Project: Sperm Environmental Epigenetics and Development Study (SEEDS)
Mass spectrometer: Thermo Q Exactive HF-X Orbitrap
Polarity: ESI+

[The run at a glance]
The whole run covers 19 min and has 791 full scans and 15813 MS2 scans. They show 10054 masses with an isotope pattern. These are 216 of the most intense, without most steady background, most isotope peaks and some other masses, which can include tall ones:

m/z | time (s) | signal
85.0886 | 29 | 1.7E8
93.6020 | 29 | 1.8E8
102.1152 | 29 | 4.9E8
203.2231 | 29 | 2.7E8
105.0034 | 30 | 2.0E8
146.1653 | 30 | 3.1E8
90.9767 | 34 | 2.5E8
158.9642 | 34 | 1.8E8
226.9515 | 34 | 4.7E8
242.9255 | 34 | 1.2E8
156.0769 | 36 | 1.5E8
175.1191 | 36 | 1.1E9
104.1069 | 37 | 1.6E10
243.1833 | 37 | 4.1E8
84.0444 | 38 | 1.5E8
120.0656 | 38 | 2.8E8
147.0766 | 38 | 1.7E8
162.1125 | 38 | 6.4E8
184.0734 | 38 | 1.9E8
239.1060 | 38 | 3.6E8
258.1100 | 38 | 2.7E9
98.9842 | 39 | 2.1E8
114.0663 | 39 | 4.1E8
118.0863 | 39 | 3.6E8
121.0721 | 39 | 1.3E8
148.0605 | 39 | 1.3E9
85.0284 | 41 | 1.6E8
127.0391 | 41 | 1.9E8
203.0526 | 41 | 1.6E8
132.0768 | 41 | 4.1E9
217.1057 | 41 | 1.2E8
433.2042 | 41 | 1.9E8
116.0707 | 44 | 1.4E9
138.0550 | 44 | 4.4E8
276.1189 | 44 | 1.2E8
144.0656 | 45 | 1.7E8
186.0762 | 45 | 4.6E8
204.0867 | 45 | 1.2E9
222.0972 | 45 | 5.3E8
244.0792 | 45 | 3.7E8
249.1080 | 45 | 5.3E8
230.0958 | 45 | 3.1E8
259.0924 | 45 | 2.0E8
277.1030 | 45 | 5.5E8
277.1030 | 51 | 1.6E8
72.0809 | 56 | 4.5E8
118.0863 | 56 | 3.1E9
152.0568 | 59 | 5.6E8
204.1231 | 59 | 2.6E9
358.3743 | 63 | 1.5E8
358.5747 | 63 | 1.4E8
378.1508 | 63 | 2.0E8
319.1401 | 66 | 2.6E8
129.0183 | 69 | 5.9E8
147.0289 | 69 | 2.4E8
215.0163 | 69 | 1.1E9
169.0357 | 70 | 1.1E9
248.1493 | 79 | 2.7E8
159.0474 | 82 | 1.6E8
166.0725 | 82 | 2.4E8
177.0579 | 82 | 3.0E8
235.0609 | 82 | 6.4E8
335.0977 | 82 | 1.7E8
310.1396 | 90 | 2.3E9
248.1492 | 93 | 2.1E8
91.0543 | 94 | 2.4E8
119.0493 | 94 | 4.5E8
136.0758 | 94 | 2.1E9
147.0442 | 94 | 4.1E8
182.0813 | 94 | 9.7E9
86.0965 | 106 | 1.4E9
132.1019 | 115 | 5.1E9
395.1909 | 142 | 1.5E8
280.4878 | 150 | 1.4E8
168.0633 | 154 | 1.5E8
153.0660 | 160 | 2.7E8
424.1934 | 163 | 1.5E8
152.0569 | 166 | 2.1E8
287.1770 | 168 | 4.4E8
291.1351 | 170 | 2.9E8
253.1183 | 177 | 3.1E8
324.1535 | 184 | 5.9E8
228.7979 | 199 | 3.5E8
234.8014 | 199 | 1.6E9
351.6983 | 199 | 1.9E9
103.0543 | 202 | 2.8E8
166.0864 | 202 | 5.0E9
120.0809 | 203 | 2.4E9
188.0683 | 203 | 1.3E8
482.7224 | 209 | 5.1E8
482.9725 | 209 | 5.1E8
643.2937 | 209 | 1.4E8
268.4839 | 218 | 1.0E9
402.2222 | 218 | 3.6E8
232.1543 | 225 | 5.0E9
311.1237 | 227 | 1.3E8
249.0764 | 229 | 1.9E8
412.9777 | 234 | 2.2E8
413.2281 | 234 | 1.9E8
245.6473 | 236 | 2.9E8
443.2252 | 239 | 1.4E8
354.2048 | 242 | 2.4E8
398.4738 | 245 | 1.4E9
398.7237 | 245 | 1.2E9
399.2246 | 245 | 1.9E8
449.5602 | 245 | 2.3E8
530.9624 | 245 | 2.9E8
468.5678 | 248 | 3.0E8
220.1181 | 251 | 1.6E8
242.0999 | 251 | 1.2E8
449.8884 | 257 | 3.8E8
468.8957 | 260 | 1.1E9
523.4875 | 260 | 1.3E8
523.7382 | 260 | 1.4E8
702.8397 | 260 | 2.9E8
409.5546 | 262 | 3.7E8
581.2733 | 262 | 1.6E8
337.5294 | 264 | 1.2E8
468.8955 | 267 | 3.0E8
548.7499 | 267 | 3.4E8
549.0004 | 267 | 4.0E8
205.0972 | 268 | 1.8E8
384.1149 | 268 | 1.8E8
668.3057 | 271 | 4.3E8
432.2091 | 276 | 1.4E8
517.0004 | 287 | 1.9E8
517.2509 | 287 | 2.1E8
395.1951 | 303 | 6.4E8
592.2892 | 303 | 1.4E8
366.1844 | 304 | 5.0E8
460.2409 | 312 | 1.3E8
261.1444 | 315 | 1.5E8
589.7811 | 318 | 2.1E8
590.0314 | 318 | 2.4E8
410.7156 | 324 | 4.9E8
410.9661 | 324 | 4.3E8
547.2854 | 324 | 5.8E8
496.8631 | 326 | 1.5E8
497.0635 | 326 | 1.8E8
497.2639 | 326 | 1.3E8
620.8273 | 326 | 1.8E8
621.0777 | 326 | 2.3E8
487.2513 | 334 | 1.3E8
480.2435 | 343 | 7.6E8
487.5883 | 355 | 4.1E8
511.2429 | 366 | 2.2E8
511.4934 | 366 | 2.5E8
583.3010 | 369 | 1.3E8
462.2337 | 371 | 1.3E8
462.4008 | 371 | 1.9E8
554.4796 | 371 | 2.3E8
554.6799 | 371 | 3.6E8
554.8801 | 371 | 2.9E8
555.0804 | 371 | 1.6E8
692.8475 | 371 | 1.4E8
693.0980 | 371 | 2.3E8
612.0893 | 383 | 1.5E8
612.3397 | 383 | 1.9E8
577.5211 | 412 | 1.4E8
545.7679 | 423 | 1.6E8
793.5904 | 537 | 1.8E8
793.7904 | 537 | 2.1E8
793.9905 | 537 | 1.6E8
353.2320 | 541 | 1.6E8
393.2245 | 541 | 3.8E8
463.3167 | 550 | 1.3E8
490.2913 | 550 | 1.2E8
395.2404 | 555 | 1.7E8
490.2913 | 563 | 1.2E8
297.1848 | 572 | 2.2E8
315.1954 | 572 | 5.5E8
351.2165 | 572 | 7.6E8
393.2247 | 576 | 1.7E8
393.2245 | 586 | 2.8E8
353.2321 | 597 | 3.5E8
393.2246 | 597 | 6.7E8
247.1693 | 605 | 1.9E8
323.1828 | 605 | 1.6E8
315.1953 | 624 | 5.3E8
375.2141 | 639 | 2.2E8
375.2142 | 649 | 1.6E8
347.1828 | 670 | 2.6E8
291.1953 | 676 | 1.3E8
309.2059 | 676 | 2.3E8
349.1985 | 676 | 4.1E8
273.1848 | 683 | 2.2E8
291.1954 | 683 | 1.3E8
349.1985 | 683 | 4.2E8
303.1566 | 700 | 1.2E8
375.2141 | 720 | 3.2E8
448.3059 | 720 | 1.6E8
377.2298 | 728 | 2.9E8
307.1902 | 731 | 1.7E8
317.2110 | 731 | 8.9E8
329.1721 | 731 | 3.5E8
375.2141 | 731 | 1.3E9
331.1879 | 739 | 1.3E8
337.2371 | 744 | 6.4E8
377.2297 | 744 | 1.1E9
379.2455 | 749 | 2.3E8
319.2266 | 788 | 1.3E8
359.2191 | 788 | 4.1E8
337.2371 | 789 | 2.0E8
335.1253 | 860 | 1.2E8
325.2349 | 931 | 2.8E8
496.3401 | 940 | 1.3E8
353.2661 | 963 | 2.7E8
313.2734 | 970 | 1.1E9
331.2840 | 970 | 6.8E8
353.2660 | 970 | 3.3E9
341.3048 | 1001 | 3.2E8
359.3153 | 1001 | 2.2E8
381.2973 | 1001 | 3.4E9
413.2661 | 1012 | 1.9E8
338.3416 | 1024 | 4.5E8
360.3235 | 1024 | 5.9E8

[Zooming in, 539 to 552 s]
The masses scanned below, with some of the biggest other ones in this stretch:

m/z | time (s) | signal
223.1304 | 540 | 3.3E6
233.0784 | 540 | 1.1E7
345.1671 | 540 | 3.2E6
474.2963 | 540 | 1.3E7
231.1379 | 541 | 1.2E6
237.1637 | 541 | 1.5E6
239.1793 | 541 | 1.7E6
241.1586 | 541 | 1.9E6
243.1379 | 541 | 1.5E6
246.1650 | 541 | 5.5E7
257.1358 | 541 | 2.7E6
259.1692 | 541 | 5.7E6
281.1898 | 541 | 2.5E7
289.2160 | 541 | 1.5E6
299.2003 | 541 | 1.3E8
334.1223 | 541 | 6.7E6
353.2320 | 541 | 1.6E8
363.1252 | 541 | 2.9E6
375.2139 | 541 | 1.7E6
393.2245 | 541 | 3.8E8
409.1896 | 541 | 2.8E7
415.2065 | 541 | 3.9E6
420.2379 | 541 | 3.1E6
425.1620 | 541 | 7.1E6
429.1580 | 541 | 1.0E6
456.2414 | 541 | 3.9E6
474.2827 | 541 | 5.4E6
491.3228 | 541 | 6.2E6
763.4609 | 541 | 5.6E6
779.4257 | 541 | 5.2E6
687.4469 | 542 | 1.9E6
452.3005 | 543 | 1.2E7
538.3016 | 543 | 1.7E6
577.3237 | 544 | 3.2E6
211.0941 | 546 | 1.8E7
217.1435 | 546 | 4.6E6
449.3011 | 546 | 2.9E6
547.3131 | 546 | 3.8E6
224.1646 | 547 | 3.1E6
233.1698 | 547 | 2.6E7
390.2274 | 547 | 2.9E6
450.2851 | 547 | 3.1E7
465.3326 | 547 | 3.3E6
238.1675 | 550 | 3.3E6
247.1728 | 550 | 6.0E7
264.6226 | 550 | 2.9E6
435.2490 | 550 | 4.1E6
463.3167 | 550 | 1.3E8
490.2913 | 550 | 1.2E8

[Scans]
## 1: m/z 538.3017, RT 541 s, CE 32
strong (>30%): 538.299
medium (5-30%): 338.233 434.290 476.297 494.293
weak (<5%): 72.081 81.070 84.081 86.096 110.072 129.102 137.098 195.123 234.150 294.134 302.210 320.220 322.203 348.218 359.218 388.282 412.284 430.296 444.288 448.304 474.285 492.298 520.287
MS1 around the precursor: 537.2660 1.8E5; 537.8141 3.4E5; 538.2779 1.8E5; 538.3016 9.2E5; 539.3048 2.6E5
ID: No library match. Formula: undetermined. Fragments with one fitting formula: 110.072 C5H8N3+, 86.096 C5H12N+, 84.081 C5H10N+, 81.070 C6H9+, 72.081 C4H10N+.

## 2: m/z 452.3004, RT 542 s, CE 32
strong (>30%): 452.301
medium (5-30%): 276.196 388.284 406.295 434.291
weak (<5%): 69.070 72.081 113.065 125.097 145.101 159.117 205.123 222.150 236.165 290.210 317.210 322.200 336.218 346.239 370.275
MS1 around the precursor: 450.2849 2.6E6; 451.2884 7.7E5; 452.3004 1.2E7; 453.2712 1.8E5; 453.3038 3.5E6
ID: Composition C25H42NO6+; not identified further.
Peaks: 452.301 = C25H42NO6+ precursor | 434.291 = C25H40NO5+ loss of H2O | 406.295 = C24H40NO4+ loss of CH2O2 | 388.284 = C24H38NO3+ loss of CH2O2 + H2O | 370.275 = C24H36NO2+ | 346.239 = C21H32NO3+ loss of C4H10O3 | 336.218 = C19H30NO4+ loss of C6H12O2 | 317.210 = C20H29O3+ loss of C5H13NO3 | 276.196 = C17H26NO2+ loss of C8H16O4 | 236.165 = C14H22NO2+ | 222.150 = C13H20NO2+ | 205.123 = C13H17O2+ | 159.117 = C12H15+ | 145.101 = C11H13+ | 125.097 = C8H13O+ | 72.081 = C4H10N+ | 69.070 = C5H9+

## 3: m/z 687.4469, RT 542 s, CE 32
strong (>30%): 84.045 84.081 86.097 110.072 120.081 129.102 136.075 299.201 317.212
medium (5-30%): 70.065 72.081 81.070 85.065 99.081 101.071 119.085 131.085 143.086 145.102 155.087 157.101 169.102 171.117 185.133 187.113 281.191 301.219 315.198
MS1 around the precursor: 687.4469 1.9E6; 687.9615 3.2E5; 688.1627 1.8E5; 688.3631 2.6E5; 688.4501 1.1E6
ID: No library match. Formula: undetermined. Fragments with one fitting formula: 171.117 C13H15+, 169.102 C13H13+, 157.101 C12H13+, 145.102 C11H13+, 143.086 C11H11+, 131.085 C10H11+, 129.102 C6H13N2O+, 120.081 C8H10N+, 119.085 C9H11+, 110.072 C5H8N3+, 101.071 C4H9N2O+, 99.081 C6H11O+, 86.097 C5H12N+, 85.065 C5H9O+, 84.081 C5H10N+, 84.045 C4H6NO+, 81.070 C6H9+, 72.081 C4H10N+, 70.065 C4H8N+.

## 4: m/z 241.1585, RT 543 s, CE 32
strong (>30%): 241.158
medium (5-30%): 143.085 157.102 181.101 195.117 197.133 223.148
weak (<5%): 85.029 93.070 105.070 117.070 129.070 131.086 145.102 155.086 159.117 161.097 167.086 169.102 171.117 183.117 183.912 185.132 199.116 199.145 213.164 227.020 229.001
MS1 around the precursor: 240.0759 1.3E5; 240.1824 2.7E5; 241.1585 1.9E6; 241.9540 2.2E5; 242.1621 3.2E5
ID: Composition C17H21O+; not identified further.
Peaks: 241.158 = C17H21O+ precursor | 223.148 = C17H19+ loss of H2O | 213.164 = C16H21+ loss of CO | 197.133 = C15H17+ loss of C2H4O | 195.117 = C15H15+ loss of C2H6O | 185.132 = C14H17+ loss of C3H4O | 183.117 = C14H15+ loss of C3H6O | 181.101 = C14H13+ loss of C3H8O | 171.117 = C13H15+ loss of C4H6O | 169.102 = C13H13+ loss of C4H8O | 167.086 = C13H11+ loss of C4H10O | 161.097 = C11H13O+ loss of C6H8 | 159.117 = C12H15+ loss of C5H6O | 157.102 = C12H13+ loss of C5H8O | 155.086 = C12H11+ loss of C5H10O | 145.102 = C11H13+ loss of C6H8O | 143.085 = C11H11+ loss of C6H10O | 131.086 = C10H11+ loss of C7H10O | 129.070 = C10H9+ loss of C7H12O | 117.070 = C9H9+ loss of C8H12O | 105.070 = C8H9+ loss of C9H12O | 93.070 = C7H9+ loss of C10H12O

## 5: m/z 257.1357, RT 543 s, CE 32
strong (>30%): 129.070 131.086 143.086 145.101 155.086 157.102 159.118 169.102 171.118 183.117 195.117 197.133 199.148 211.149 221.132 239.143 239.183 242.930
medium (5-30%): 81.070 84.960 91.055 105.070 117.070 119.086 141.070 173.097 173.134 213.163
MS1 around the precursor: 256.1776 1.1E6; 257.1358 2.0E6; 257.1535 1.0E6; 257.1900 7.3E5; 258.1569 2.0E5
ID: Reads as inorganic or metal-containing ion. A better scan would help confirm this.

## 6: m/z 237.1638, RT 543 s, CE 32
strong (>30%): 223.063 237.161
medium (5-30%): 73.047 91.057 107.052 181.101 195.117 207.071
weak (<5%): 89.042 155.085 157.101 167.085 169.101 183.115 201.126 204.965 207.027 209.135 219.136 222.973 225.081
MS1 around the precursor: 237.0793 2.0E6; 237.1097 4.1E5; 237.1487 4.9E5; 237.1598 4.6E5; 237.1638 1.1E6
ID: Reads as siloxane background ion. A better scan would help confirm this. The spectrum may be mixed.

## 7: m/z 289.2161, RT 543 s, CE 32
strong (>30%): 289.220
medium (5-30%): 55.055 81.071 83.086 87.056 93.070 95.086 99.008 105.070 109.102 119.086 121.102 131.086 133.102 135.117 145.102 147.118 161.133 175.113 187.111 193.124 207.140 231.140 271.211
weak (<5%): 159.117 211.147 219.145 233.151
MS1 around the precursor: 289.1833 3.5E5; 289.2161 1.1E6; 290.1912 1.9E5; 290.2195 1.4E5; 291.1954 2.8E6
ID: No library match. Formula: undetermined. Fragments with one fitting formula: 159.117 C12H15+, 135.117 C10H15+, 133.102 C10H13+, 131.086 C10H11+, 109.102 C8H13+, 105.070 C8H9+, 95.086 C7H11+, 93.070 C7H9+, 87.056 C3H7N2O+, 83.086 C6H11+.

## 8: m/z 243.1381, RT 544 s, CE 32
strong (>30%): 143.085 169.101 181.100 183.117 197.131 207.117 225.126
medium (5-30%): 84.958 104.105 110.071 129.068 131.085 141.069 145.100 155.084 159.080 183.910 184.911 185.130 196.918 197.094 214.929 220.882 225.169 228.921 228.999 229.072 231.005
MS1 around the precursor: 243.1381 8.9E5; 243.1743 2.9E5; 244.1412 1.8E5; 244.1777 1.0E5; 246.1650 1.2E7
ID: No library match. Formula: undetermined. Losses from the precursor: 2 H2O to 207.117, C2H4O2 to 183.117. Fragments with one fitting formula: 169.101 C13H13+, 159.080 C11H11O+.

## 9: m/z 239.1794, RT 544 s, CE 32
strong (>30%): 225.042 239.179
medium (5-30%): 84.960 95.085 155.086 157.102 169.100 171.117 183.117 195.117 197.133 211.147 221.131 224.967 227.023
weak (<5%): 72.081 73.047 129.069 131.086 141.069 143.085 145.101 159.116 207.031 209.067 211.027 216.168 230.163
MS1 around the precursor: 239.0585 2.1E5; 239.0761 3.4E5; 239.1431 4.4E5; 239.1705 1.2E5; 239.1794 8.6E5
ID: Ion formula probably C18H23+. Another ion of the same compound would help confirm this. The spectrum may be mixed.

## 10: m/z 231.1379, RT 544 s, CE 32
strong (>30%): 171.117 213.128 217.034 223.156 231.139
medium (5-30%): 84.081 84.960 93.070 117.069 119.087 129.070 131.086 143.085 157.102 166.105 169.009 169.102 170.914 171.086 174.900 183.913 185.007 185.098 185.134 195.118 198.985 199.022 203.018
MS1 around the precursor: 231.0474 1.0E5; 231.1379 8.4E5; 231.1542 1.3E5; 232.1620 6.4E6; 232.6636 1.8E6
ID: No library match. Formula: undetermined. Losses from the precursor: H2O to 213.128, CH2O2 to 185.134, C2H4O2 to 171.117. Fragments with one fitting formula: 171.117 C13H15+, 169.102 C13H13+, 143.085 C11H11+, 131.086 C10H11+, 129.070 C10H9+, 93.070 C7H9+, 84.081 C5H10N+.

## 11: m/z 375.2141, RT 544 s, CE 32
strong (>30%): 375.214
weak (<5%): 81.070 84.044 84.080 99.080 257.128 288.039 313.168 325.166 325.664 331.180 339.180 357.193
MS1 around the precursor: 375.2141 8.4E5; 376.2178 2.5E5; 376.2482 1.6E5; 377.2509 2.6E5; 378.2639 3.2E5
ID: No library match. Formula: undetermined. Fragments with one fitting formula: 99.080 C6H11O+, 84.080 C5H10N+, 84.044 C4H6NO+, 81.070 C6H9+.

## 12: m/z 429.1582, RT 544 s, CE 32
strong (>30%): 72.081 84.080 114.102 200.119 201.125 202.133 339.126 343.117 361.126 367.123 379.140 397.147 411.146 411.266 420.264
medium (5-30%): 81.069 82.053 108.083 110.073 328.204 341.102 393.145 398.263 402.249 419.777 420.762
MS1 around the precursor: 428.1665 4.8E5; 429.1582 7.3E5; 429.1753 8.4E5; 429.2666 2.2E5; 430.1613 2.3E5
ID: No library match. Formula: undetermined. Fragments with one fitting formula: 114.102 C5H12N3+, 84.080 C5H10N+, 72.081 C4H10N+. The spectrum may be mixed.

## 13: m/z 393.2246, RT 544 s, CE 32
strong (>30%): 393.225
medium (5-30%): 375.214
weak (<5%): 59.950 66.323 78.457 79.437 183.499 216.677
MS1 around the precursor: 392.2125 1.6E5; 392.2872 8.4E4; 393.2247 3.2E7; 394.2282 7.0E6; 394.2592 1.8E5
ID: Ion formula probably C20H34NaO6+. A better scan would help confirm this.
Chance of each structure for C20H34O6 [M+Na]+: Kalmanol, CC1(O)CC2(O)CC(O)C3(O)C(CC(O)C3(C)C)C(C)(O)C3CCC1C32 (11%) | 6-keto-PGF1a, CCCCCC(O)C=CC1C(O)CC(O)C1CC(=O)CCCCC(=O)O (6%) | grayanotoxin III, CC1(O)CC23CC(O)C4(O)C(CC(O)C4(C)C)C(C)(O)C2CCC1C3O (5%) | something else (78%)
Peaks: 393.225 = C20H34NaO6+ precursor | 375.214 = C20H32NaO5+ loss of H2O

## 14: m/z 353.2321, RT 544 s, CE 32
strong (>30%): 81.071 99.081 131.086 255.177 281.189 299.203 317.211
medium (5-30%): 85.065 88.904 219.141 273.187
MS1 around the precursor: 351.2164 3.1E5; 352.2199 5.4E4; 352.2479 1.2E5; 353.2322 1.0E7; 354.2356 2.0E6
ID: Composition C20H33O5+; not identified further.
Peaks: 317.211 = C20H29O3+ loss of 2 H2O | 131.086 = C10H11+ | 99.081 = C6H11O+ | 85.065 = C5H9O+ | 81.071 = C6H9+

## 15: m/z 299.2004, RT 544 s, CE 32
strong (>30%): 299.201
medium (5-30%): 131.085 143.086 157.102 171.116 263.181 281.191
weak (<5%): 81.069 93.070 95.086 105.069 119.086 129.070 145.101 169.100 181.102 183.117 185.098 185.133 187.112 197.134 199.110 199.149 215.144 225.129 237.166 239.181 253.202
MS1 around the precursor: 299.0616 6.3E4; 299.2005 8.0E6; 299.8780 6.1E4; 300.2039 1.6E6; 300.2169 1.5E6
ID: Composition C20H27O2+; not identified further.
Peaks: 299.201 = C20H27O2+ precursor | 281.191 = C20H25O+ loss of H2O | 215.144 = C15H19O+ loss of C5H8O | 199.149 = C15H19+ loss of C5H8O2 | 187.112 = C13H15O+ loss of C7H12O | 185.133 = C14H17+ loss of C6H10O2 | 183.117 = C14H15+ loss of C6H12O2 | 181.102 = C14H13+ loss of C6H14O2 | 171.116 = C13H15+ loss of C7H12O2 | 169.100 = C13H13+ loss of C7H14O2 | 157.102 = C12H13+ loss of C8H14O2 | 145.101 = C11H13+ loss of C9H14O2 | 143.086 = C11H11+ loss of C9H16O2 | 131.085 = C10H11+ loss of C10H16O2 | 129.070 = C10H9+ loss of C10H18O2 | 119.086 = C9H11+ loss of C11H16O2 | 105.069 = C8H9+ loss of C12H18O2 | 95.086 = C7H11+ | 93.070 = C7H9+ | 81.069 = C6H9+

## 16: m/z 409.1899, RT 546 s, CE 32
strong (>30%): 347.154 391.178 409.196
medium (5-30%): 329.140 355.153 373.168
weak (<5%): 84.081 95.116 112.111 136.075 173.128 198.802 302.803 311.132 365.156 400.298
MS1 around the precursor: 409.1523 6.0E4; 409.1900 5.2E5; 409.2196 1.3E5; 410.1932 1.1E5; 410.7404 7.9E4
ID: Reads as metal adduct ion.

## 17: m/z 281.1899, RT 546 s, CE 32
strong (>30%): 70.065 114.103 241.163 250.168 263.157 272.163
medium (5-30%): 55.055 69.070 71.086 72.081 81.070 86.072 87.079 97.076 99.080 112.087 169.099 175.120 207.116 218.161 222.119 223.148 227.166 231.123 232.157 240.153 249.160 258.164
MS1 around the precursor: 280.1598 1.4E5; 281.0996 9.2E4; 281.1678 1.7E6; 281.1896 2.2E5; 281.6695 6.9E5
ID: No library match. Formula: undetermined. Fragments with one fitting formula: 99.080 C6H11O+, 81.070 C6H9+, 72.081 C4H10N+, 71.086 C5H11+, 70.065 C4H8N+, 69.070 C5H9+, 55.055 C4H7+. The spectrum may be mixed.

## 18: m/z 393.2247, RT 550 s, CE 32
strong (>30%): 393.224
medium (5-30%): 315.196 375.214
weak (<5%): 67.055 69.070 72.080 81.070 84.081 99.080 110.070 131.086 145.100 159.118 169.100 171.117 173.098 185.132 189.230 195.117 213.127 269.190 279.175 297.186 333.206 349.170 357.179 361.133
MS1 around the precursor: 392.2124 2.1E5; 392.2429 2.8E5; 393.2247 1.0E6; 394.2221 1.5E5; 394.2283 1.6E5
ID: Ion formula probably C20H34NaO6+.
Peaks: 393.224 = C20H34NaO6+ precursor | 375.214 = C20H32NaO5+ loss of H2O | 333.206 = C20H29O4+ | 315.196 = C20H27O3+ | 297.186 = C20H25O2+ | 269.190 = C19H25O+ | 213.127 = C15H17O+ | 195.117 = C15H15+ | 171.117 = C13H15+ | 169.100 = C13H13+ | 159.118 = C12H15+ | 131.086 = C10H11+ | 99.080 = C6H11O+ | 81.070 = C6H9+ | 69.070 = C5H9+ | 67.055 = C5H7+

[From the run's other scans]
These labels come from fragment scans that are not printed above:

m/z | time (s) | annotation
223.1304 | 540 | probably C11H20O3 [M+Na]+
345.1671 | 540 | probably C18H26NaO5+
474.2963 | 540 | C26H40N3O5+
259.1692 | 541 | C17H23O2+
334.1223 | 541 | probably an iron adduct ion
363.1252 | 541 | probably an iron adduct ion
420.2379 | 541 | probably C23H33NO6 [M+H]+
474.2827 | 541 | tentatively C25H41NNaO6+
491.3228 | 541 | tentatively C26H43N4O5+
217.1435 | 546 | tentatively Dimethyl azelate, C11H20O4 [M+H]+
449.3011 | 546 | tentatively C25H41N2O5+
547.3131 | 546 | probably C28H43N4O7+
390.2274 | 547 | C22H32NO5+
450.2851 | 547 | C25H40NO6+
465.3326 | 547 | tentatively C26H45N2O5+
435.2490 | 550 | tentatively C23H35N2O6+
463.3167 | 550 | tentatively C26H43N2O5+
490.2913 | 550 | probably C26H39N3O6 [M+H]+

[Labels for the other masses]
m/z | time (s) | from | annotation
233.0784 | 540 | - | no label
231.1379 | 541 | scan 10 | no label
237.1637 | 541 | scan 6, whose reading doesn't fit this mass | no label
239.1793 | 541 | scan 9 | tentatively C18H23+ (the spectrum may be mixed)
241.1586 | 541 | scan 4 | C17H21O+
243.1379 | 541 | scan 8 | no label
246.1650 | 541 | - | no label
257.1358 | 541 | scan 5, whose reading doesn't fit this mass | no label
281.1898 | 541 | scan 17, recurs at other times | no label (perhaps background, or a peak's tail)
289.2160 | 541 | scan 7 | no label
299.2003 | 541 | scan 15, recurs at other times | C20H27O2+ (perhaps background, or a peak's tail)
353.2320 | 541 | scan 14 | C20H33O5+
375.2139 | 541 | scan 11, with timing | probably an in-source fragment of the molecule that gives 393.2245 (tentatively C20H34O6)
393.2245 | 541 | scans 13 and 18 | tentatively C20H34NaO6+, which with 415.2065, 763.4609 and 375.2139 fits [M+Na]+ of C20H34O6
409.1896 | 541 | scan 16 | probably a metal adduct ion
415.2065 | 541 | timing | probably [M+2Na-H]+ of the molecule that gives 393.2245 (tentatively C20H34O6)
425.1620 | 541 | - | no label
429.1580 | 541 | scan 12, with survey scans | probably an isotope peak of 427.1623
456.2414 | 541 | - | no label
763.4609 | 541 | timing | probably [2M+Na]+ of the molecule that gives 393.2245 (tentatively C20H34O6)
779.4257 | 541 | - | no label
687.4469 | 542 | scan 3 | no label
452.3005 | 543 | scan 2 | C25H42NO6+
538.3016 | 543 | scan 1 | no label
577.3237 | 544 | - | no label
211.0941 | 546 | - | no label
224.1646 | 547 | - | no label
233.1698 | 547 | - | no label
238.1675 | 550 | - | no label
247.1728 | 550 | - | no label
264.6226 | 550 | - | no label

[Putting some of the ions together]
- At 541 s, 4 masses probably come from one molecule, C20H34O6: 393.2245 [M+Na]+, 415.2065 [M+2Na-H]+, 763.4609 [2M+Na]+ and 375.2139 fragment.